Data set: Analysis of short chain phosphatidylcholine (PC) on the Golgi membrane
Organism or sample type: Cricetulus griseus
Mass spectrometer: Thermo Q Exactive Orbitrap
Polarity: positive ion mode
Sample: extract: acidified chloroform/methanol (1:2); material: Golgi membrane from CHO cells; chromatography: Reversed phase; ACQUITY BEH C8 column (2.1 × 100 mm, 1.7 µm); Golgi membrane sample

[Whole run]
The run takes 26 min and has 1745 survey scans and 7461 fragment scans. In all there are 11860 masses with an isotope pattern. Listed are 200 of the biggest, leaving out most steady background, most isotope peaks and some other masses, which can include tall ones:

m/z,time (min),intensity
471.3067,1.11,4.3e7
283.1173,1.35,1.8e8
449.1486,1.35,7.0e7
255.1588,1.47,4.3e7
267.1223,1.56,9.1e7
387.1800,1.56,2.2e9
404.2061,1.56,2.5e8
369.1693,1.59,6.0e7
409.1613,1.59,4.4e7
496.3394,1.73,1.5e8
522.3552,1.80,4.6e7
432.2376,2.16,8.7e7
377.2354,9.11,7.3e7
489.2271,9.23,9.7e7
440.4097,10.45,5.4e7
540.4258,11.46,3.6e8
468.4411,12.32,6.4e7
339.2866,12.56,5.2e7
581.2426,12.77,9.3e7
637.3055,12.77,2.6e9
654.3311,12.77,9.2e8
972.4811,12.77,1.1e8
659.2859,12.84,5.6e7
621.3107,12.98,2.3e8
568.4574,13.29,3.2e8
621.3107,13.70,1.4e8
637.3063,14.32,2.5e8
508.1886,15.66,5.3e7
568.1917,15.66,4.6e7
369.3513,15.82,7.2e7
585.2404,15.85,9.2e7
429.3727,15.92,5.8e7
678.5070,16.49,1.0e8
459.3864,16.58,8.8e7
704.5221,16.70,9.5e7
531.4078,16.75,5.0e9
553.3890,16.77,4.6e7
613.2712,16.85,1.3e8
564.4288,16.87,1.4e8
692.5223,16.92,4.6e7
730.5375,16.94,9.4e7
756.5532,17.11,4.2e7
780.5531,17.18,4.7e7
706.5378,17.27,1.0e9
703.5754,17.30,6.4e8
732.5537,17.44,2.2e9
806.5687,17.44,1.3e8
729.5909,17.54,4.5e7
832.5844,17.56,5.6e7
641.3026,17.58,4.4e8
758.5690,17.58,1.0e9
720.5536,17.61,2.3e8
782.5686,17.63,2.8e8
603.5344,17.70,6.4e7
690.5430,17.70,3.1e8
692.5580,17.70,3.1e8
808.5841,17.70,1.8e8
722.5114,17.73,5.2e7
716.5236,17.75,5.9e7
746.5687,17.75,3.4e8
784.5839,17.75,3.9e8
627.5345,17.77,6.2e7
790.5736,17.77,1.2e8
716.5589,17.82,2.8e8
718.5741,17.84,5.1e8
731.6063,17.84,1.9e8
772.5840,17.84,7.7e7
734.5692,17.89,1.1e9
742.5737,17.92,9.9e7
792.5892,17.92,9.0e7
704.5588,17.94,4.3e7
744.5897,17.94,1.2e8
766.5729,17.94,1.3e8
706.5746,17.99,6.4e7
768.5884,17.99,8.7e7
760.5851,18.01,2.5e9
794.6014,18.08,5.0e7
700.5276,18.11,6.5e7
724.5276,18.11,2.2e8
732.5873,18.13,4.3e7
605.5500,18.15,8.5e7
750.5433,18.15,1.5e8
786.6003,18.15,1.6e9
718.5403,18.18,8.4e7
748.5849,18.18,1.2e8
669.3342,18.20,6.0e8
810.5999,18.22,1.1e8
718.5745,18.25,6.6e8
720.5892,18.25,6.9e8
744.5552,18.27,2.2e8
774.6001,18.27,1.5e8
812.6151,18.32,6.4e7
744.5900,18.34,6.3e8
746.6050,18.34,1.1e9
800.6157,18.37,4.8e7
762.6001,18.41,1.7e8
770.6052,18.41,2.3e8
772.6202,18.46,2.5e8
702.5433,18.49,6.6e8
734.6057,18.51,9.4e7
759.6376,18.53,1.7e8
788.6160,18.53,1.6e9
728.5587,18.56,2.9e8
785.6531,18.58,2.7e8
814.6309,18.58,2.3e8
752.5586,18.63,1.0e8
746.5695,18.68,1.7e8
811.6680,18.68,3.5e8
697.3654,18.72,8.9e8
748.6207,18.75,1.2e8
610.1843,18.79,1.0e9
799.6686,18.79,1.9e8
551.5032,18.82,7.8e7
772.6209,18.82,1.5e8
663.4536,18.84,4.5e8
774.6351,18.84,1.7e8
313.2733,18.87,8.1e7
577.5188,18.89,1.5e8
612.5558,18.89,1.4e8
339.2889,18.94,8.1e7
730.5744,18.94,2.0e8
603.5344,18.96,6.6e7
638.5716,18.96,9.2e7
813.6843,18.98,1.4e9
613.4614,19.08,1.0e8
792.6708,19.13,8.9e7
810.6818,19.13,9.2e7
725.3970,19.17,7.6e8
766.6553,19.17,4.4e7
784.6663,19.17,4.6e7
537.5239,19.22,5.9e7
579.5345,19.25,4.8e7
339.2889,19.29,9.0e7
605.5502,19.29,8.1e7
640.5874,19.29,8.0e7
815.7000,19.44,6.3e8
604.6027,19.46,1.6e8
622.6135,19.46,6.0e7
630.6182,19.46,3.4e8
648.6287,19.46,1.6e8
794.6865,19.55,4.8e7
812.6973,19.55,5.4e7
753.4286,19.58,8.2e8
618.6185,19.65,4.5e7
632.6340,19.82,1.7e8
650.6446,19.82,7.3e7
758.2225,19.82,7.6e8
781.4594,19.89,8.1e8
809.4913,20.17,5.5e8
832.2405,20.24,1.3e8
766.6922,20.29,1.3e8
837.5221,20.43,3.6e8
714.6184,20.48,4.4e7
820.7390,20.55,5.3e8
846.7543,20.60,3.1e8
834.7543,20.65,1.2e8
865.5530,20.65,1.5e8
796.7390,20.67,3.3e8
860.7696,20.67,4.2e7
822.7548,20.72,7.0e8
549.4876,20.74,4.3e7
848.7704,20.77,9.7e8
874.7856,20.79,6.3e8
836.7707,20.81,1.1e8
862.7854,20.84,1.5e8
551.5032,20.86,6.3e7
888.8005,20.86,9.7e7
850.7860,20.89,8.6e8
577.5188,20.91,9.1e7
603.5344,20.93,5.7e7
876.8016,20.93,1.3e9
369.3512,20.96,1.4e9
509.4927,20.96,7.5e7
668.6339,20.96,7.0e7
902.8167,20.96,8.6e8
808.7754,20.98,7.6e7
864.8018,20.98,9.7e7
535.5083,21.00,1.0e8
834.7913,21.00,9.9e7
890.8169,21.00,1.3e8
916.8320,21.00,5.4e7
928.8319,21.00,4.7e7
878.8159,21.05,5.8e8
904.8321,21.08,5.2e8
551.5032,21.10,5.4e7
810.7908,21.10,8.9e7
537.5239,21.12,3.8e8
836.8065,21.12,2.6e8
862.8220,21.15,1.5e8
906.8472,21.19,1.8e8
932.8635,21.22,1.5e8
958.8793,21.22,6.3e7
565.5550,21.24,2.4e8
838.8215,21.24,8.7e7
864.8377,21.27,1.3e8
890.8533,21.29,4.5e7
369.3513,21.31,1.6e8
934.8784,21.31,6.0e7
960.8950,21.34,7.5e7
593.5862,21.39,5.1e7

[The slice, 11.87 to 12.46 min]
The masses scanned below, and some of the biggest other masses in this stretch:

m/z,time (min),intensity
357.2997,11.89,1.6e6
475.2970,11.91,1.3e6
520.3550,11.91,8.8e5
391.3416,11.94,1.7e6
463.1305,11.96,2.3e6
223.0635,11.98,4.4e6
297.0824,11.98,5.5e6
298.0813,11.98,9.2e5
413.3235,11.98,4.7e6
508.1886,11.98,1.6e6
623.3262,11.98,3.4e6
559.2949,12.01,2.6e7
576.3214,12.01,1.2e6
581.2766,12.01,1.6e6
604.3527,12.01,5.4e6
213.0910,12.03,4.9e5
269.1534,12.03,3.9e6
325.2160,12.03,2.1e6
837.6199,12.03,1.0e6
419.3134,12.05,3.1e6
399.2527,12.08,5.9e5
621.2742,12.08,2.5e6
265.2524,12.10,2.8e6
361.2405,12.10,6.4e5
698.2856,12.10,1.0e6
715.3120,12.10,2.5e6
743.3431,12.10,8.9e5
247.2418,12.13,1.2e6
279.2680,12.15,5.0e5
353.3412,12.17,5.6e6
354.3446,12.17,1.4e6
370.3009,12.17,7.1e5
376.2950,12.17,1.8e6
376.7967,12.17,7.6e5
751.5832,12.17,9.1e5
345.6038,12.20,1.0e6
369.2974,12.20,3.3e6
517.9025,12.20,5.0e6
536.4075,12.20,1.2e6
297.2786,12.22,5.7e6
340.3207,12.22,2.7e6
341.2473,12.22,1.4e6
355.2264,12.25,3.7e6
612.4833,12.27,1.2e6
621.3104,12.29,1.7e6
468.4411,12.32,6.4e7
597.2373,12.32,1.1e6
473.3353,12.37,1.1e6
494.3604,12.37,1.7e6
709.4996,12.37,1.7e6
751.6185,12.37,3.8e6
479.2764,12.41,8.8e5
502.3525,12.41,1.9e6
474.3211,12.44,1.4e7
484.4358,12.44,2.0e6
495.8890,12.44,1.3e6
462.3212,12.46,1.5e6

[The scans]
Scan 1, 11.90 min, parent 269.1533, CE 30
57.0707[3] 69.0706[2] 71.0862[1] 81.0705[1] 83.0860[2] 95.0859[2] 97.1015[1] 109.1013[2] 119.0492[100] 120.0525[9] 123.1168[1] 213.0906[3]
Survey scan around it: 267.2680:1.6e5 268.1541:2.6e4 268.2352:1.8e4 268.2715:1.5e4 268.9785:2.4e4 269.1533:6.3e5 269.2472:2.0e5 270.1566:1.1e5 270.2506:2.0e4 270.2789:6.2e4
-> The ion is C18H21O2+. (p = 0.99).
Peak formulas, by exact mass:
  119.0492 C8H7O+

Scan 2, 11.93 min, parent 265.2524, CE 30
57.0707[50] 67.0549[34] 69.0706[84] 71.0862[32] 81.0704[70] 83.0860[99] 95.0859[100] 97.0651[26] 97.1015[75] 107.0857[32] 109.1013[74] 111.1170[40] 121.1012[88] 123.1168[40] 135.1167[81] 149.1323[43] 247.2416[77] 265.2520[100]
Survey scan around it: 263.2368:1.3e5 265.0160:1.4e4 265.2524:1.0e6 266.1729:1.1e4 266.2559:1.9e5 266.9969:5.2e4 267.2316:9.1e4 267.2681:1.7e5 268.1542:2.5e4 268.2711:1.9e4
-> The ion is C18H33O+. (p = 1.00).
Peak formulas, by exact mass:
  265.2520 precursor
  247.2416 C18H31+ (H2O lost)
  149.1323 C11H17+
  135.1167 C10H15+
  121.1012 C9H13+
  111.1170 C8H15+
  109.1013 C8H13+
  107.0857 C8H11+
  97.1015 C7H13+
  97.0651 C6H9O+
  95.0859 C7H11+
  83.0860 C6H11+
  81.0704 C6H9+
  71.0862 C5H11+
  69.0706 C5H9+
  67.0549 C5H7+
  57.0707 C4H9+

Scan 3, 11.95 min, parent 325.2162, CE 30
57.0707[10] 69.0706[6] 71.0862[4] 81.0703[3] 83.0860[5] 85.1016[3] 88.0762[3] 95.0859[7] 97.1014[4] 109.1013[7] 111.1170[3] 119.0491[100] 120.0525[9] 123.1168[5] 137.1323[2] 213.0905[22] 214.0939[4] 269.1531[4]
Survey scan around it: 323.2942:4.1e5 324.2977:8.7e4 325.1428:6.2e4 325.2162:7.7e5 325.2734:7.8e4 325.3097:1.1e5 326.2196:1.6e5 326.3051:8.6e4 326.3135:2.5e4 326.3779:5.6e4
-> Ion C22H29O2+, likely [M+H]+ of C22H28O2; structure open. (p = 0.97).
Peak formulas, by exact mass:
  213.0905 C14H13O2+
  119.0491 C8H7O+
  109.1013 C8H13+
  95.0859 C7H11+
  83.0860 C6H11+
  69.0706 C5H9+
  57.0707 C4H9+
Possible structures for C22H28O2 [M+H]+ (probability):
  43% (2,6-ditert-butylphenyl) 4-methylbenzoate, Cc1ccc(C(=O)Oc2c(C(C)(C)C)cccc2C(C)(C)C)cc1
  5% (2,4-ditert-butylphenyl) 3-methylbenzoate, Cc1cccc(C(=O)Oc2ccc(C(C)(C)C)cc2C(C)(C)C)c1
  5% (2,6-ditert-butylphenyl) 3-methylbenzoate, Cc1cccc(C(=O)Oc2c(C(C)(C)C)cccc2C(C)(C)C)c1
  5% (2,4-ditert-butylphenyl) 4-methylbenzoate, Cc1ccc(C(=O)Oc2ccc(C(C)(C)C)cc2C(C)(C)C)cc1
  3% (2,4-ditert-butylphenyl) 2-methylbenzoate, Cc1ccccc1C(=O)Oc1ccc(C(C)(C)C)cc1C(C)(C)C
  39% none of these

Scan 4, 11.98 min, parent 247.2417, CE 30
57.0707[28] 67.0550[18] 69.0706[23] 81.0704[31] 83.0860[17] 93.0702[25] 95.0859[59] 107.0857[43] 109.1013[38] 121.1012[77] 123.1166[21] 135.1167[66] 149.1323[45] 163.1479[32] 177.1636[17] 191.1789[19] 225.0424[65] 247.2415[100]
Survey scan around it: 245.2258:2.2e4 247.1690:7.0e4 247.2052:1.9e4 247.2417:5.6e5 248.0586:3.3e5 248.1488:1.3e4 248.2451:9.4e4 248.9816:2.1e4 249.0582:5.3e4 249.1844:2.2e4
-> Elutes with scan 2, which has this ion among its fragments, so it may be a piece broken off in the ion source. Without that clue: The ion is C18H31+. (p = 1.00).
Peak formulas, by exact mass:
  247.2415 precursor
  191.1789 C14H23+ (C4H8 lost)
  177.1636 C13H21+ (C5H10 lost)
  163.1479 C12H19+ (C6H12 lost)
  149.1323 C11H17+ (C7H14 lost)
  135.1167 C10H15+
  121.1012 C9H13+
  109.1013 C8H13+
  107.0857 C8H11+
  95.0859 C7H11+
  93.0702 C7H9+
  83.0860 C6H11+
  81.0704 C6H9+
  69.0706 C5H9+
  67.0550 C5H7+
  57.0707 C4H9+

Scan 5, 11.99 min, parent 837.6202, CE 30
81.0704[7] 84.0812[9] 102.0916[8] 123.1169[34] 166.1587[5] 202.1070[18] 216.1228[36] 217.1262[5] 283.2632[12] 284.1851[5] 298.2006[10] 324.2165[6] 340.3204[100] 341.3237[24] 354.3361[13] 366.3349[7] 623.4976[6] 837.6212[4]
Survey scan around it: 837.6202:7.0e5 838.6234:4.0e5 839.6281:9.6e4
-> Low-mass fragments fit 102.0916 C5H12NO+, 84.0812 C5H10N+, 81.0704 C6H9+. Formula: undetermined. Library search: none.

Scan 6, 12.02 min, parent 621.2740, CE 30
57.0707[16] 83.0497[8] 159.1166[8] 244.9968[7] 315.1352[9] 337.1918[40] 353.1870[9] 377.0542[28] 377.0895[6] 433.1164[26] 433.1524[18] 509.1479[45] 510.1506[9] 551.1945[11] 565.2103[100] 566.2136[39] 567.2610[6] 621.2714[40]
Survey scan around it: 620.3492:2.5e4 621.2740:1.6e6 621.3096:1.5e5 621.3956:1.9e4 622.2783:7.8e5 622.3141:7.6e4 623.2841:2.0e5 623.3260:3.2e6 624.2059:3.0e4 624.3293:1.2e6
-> Low-mass fragments fit 159.1166 C12H15+, 83.0497 C5H7O+. Formula: undetermined. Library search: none.

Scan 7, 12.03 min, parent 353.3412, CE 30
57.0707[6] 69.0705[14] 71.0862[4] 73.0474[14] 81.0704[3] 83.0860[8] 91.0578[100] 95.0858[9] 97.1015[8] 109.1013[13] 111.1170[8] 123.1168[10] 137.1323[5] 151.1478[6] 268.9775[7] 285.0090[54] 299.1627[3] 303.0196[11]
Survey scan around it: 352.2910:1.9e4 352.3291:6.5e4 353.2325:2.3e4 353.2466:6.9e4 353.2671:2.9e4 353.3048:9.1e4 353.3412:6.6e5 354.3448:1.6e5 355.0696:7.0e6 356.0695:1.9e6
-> The ion is C23H45O2+. A better scan would help confirm this. Much of the strong signal is not assigned to this ion.

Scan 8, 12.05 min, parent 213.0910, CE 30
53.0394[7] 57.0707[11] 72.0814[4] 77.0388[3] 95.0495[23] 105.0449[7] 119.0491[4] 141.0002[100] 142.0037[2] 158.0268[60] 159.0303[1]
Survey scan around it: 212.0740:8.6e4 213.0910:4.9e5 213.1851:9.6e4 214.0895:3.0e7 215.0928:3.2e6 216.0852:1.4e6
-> Appears at about the same time as scan 3, which has this ion among its fragments, so it may be a piece broken off in the ion source. Without that clue: Low-mass fragments fit 105.0449 C6H5N2+, 95.0495 C6H7O+. Formula: undetermined. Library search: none.

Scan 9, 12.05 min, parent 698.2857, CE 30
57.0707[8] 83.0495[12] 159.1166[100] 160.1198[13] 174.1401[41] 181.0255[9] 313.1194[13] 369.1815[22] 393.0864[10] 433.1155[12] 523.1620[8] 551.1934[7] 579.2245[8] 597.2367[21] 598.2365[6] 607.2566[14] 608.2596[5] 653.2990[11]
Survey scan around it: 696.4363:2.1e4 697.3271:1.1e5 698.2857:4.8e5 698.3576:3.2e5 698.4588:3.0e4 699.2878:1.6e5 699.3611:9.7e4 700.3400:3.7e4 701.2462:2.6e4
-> Low-mass fragments fit 159.1166 C12H15+, 83.0495 C5H7O+. Formula: undetermined. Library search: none.

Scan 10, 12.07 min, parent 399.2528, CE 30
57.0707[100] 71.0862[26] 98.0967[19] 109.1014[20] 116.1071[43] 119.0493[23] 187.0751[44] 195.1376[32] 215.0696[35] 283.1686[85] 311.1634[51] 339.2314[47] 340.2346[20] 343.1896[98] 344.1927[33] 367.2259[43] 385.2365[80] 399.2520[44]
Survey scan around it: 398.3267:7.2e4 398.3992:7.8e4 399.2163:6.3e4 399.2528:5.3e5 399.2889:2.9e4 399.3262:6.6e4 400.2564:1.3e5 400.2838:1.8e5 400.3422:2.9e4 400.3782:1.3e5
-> Ion formula probably C25H35O4+.

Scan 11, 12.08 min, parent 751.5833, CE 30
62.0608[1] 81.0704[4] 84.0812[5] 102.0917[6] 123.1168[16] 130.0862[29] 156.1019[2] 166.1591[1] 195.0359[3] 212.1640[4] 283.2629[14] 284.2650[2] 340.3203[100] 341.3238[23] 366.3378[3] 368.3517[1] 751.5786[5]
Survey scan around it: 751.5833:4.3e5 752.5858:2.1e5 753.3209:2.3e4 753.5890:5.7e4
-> Low-mass fragments fit 130.0862 C6H12NO2+, 102.0917 C5H12NO+. Formula: undetermined. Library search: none.

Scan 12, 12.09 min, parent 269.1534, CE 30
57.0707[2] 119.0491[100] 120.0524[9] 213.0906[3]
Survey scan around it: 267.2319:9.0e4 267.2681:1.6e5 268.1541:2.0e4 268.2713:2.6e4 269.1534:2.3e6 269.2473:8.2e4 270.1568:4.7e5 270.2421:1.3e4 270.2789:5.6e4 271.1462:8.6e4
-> Ion C18H21O2+, likely [M+H]+ of C18H20O2; structure open. (p = 0.98).
Peak formulas, by exact mass:
  119.0491 C8H7O+

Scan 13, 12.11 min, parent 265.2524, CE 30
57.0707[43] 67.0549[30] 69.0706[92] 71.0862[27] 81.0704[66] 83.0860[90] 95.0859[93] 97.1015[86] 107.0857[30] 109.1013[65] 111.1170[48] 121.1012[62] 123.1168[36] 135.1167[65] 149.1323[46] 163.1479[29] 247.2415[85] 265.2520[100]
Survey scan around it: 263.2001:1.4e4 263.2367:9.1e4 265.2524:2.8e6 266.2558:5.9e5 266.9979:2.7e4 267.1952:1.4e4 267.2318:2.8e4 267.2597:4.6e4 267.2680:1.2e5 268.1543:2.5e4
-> The ion is C18H33O+. (p = 1.00).
Peak formulas, by exact mass:
  265.2520 precursor
  163.1479 C12H19+
  149.1323 C11H17+
  135.1167 C10H15+
  121.1012 C9H13+
  111.1170 C8H15+
  109.1013 C8H13+
  107.0857 C8H11+
  97.1015 C7H13+
  95.0859 C7H11+
  83.0860 C6H11+
  81.0704 C6H9+
  71.0862 C5H11+
  69.0706 C5H9+
  67.0549 C5H7+
  57.0707 C4H9+

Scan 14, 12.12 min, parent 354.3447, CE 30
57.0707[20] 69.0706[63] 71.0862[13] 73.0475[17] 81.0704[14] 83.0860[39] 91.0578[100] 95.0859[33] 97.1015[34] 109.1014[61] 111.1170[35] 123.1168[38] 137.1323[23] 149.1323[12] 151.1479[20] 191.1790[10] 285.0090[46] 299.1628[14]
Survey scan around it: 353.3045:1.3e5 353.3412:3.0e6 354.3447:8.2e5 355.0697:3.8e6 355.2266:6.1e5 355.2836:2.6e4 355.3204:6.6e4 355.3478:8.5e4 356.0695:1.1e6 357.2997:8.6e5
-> Low-mass fragments fit 151.1479 C11H19+, 149.1323 C11H17+, 137.1323 C10H17+, 111.1170 C8H15+, 109.1014 C8H13+, 97.1015 C7H13+, 95.0859 C7H11+, 83.0860 C6H11+, 81.0704 C6H9+, 71.0862 C5H11+, 69.0706 C5H9+. Formula: undetermined. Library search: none. The spectrum may be mixed.

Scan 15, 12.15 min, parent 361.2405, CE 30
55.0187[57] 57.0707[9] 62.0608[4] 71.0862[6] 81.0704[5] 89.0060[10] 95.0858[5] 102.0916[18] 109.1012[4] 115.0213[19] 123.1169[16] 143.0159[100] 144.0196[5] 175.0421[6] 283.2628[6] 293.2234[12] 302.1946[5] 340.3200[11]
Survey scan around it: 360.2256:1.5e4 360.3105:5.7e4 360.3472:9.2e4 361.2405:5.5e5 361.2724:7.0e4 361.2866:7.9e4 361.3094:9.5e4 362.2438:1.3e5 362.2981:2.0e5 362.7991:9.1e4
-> [M+H]+ of C19H36O4S; a weak lead is methyl 3-(3-dodecoxy-3-oxopropyl)sulfanylpropanoate, CCCCCCCCCCCCOC(=O)CCSCCC(=O)OC or something close to it. (p = 0.63).
Peak formulas, by exact mass:
  283.2628 C18H35O2+ (CH2O2S lost)
  175.0421 C7H11O3S+
  143.0159 C6H7O2S+
  115.0213 C5H7OS+
  109.1012 C8H13+
  95.0858 C7H11+
  89.0060 C3H5OS+
  81.0704 C6H9+
  71.0862 C5H11+
  57.0707 C4H9+
  55.0187 C3H3O+

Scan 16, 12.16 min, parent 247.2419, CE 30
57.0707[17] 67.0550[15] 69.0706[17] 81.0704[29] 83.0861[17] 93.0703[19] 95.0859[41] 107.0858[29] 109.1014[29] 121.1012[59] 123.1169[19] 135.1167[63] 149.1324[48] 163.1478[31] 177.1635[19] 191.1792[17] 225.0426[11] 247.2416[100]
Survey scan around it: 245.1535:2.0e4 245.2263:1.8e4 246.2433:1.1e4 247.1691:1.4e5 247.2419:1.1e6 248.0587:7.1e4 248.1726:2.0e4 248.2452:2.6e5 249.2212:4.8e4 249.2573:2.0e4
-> This mass peaks at the same time as that of scan 2, whose fragments include this mass, so it may be a piece broken off in the ion source. Without that clue: The ion is C18H31+. (p = 1.00).
Peak formulas, by exact mass:
  247.2416 precursor
  191.1792 C14H23+ (C4H8 lost)
  177.1635 C13H21+ (C5H10 lost)
  163.1478 C12H19+ (C6H12 lost)
  149.1324 C11H17+ (C7H14 lost)
  135.1167 C10H15+
  121.1012 C9H13+
  109.1014 C8H13+
  107.0858 C8H11+
  95.0859 C7H11+
  93.0703 C7H9+
  83.0861 C6H11+
  81.0704 C6H9+
  69.0706 C5H9+
  67.0550 C5H7+
  57.0707 C4H9+

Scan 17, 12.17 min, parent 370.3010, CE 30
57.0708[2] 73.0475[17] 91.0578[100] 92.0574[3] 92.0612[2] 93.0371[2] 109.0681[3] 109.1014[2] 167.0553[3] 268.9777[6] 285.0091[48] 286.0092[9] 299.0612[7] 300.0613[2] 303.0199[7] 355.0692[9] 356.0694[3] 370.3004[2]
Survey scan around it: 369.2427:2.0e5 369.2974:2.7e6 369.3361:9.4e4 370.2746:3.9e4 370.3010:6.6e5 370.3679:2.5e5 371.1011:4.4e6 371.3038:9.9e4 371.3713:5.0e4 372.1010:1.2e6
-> Likely siloxane background ion. (p = 0.95)

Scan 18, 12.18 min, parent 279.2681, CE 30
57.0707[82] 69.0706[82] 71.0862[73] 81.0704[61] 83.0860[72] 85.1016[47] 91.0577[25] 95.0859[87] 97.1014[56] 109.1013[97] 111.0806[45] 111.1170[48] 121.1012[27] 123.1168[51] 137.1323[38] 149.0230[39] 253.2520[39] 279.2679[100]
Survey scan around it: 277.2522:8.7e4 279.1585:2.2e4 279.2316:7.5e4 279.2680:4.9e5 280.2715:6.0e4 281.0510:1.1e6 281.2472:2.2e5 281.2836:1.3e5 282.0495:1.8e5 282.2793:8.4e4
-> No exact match. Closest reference: FA 18:1 ([M+H-H2O]+ 265.2526), shifted by +14.0157 (+CH2). That gives C19H35O+. Most simply one more CH2 (methylated form or homolog), position undetermined. The formula is firmer than the structure.
Peak formulas, by exact mass:
  279.2679 precursor
  137.1323 C10H17+
  121.1012 C9H13+
  111.1170 C8H15+
  111.0806 C7H11O+
  109.1013 C8H13+
  97.1014 C7H13+
  95.0859 C7H11+
  85.1016 C6H13+
  83.0860 C6H11+
  81.0704 C6H9+
  71.0862 C5H11+
  69.0706 C5H9+
  57.0707 C4H9+

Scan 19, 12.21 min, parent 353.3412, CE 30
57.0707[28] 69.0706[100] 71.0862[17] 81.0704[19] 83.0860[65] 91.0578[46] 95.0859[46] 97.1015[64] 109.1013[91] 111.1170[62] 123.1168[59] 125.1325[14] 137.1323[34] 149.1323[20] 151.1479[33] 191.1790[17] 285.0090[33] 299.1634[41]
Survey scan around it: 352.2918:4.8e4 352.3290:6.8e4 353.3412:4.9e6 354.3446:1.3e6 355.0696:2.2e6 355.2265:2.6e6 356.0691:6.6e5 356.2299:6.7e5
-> Ion C23H45O2+, likely [M+H]+ of C23H44O2; structure open. (p = 0.86).
Peak formulas, by exact mass:
  191.1790 C14H23+
  151.1479 C11H19+
  149.1323 C11H17+
  137.1323 C10H17+
  125.1325 C9H17+
  111.1170 C8H15+
  109.1013 C8H13+
  97.1015 C7H13+
  95.0859 C7H11+
  83.0860 C6H11+
  81.0704 C6H9+
  71.0862 C5H11+
  69.0706 C5H9+
  57.0707 C4H9+

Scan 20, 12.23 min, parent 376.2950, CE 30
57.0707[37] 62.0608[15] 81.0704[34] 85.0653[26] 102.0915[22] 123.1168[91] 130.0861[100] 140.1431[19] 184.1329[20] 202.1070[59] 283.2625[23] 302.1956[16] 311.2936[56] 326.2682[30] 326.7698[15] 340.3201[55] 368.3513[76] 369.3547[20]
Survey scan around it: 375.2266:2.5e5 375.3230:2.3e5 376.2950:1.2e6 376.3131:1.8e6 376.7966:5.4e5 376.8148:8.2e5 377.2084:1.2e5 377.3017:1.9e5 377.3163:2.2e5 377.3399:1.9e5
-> Neutral losses: HCl to 340.3201. Low-mass fragments fit 140.1431 C9H18N+, 130.0861 C6H12NO2+, 102.0915 C5H12NO+, 85.0653 C5H9O+, 81.0704 C6H9+. Formula: undetermined. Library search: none. The spectrum may be mixed.

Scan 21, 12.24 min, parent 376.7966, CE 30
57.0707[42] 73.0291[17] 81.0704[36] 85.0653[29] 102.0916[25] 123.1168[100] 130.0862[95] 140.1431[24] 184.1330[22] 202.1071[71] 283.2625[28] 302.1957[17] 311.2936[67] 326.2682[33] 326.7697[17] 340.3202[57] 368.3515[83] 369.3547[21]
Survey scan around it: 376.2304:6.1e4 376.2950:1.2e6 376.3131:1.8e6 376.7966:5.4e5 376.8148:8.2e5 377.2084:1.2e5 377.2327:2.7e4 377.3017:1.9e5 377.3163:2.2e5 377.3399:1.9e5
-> Low-mass fragments fit 140.1431 C9H18N+, 130.0862 C6H12NO2+, 102.0916 C5H12NO+, 85.0653 C5H9O+, 81.0704 C6H9+, 73.0291 C3H5O2+. Formula: undetermined. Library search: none. The spectrum may be mixed.

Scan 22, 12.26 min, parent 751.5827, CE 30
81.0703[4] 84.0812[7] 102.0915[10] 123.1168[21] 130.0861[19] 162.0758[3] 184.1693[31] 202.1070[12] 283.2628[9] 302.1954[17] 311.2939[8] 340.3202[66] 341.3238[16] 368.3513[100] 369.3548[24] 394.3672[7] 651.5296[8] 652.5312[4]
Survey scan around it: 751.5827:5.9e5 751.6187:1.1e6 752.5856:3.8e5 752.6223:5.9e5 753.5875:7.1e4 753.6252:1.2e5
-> Low-mass fragments fit 130.0861 C6H12NO2+, 102.0915 C5H12NO+, 84.0812 C5H10N+. Formula: undetermined. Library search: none. The spectrum may be mixed.

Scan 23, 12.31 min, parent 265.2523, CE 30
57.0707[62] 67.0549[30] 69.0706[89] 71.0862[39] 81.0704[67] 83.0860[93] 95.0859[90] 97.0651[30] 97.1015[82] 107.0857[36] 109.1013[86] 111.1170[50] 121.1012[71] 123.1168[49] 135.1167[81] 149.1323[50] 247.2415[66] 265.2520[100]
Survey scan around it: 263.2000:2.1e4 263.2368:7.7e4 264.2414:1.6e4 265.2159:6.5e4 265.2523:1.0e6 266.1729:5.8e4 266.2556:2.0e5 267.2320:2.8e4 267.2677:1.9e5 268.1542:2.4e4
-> The ion is C18H33O+. (p = 1.00).
Peak formulas, by exact mass:
  265.2520 precursor
  247.2415 C18H31+ (H2O lost)
  149.1323 C11H17+
  135.1167 C10H15+
  121.1012 C9H13+
  111.1170 C8H15+
  109.1013 C8H13+
  107.0857 C8H11+
  97.1015 C7H13+
  97.0651 C6H9O+
  95.0859 C7H11+
  83.0860 C6H11+
  81.0704 C6H9+
  71.0862 C5H11+
  69.0706 C5H9+
  67.0549 C5H7+
  57.0707 C4H9+

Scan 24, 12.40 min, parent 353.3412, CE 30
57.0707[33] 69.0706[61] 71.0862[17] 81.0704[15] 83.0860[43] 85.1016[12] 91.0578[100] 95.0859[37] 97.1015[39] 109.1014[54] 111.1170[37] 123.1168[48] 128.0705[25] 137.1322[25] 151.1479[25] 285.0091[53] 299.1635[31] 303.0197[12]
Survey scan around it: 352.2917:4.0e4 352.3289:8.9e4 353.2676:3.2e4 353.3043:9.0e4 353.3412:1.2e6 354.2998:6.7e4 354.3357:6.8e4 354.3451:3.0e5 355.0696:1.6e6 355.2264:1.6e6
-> Ion C23H45O2+, likely [M+H]+ of C23H44O2; structure open. A better scan would help confirm this. (p = 0.80).
Peak formulas, by exact mass:
  151.1479 C11H19+
  137.1322 C10H17+
  111.1170 C8H15+
  109.1014 C8H13+
  97.1015 C7H13+
  95.0859 C7H11+
  85.1016 C6H13+
  83.0860 C6H11+
  81.0704 C6H9+
  71.0862 C5H11+
  69.0706 C5H9+
  57.0707 C4H9+

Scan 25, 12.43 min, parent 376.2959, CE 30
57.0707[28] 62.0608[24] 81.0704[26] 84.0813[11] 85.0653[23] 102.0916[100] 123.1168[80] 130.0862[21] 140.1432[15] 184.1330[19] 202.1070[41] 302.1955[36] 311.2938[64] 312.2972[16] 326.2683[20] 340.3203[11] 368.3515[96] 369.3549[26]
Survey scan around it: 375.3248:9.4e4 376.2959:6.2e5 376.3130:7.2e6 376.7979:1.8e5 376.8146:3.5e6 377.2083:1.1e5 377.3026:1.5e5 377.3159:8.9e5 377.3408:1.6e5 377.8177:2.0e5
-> Low-mass fragments fit 140.1432 C9H18N+, 130.0862 C6H12NO2+, 102.0916 C5H12NO+, 85.0653 C5H9O+, 84.0813 C5H10N+, 81.0704 C6H9+. Formula: undetermined. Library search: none. The spectrum may be mixed.

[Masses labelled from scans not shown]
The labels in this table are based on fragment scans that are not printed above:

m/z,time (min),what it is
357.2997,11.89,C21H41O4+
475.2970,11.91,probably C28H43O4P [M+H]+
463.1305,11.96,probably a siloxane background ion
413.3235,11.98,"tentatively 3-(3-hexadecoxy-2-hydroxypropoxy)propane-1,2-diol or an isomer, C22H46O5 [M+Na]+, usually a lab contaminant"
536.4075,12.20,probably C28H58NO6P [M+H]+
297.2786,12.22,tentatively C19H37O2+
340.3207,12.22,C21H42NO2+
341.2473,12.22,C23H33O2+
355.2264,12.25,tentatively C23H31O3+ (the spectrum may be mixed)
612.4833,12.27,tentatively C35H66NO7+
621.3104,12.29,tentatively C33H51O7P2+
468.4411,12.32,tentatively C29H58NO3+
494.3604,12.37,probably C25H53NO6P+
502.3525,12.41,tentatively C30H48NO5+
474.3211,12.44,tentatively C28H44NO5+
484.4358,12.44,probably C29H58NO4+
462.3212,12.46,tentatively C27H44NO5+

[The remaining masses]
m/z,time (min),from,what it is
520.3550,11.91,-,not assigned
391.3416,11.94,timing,"probably [M+H]+ of the molecule that gives 413.3235 (C22H46O5), usually a lab contaminant"
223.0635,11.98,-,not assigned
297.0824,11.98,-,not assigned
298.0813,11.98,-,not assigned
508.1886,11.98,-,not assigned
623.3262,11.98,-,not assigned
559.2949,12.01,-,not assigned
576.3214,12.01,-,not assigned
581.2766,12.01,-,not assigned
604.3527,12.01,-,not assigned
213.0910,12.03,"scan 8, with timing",probably an in-source fragment of the molecule that gives 325.2160 (C22H28O2)
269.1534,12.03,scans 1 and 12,probably C18H20O2 [M+H]+
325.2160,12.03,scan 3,probably C22H28O2 [M+H]+
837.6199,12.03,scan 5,not assigned
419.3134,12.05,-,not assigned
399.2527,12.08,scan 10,tentatively C25H35O4+
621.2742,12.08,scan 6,not assigned
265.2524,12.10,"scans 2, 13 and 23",C18H33O+
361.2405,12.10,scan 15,"tentatively methyl 3-(3-dodecoxy-3-oxopropyl)sulfanylpropanoate or an isomer, C19H36O4S [M+H]+, usually a lab contaminant"
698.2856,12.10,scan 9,not assigned
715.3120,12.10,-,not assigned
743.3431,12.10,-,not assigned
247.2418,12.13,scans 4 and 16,C18H31+
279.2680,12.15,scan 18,C19H35O+
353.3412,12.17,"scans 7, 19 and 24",probably C23H44O2 [M+H]+
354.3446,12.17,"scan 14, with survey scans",probably an isotope peak of 353.3412
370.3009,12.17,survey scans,probably an isotope peak of 369.2974
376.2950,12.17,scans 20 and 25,not assigned
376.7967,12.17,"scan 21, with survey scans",probably an isotope peak of 376.2950
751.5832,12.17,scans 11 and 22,not assigned
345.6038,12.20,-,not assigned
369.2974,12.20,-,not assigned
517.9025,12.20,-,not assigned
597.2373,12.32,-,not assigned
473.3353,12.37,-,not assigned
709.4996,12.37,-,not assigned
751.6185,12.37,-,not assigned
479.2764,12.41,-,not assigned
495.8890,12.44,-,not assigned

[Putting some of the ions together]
- At 11.98 min, 2 masses probably come from one molecule, tentatively 3-(3-hexadecoxy-2-hydroxypropoxy)propane-1,2-diol or an isomer (C22H46O5), usually a lab contaminant: 413.3235 [M+Na]+ and 391.3416 [M+H]+.
- At 12.03 min, 2 masses probably come from one molecule, C22H28O2: 325.2160 [M+H]+ and 213.0910 fragment.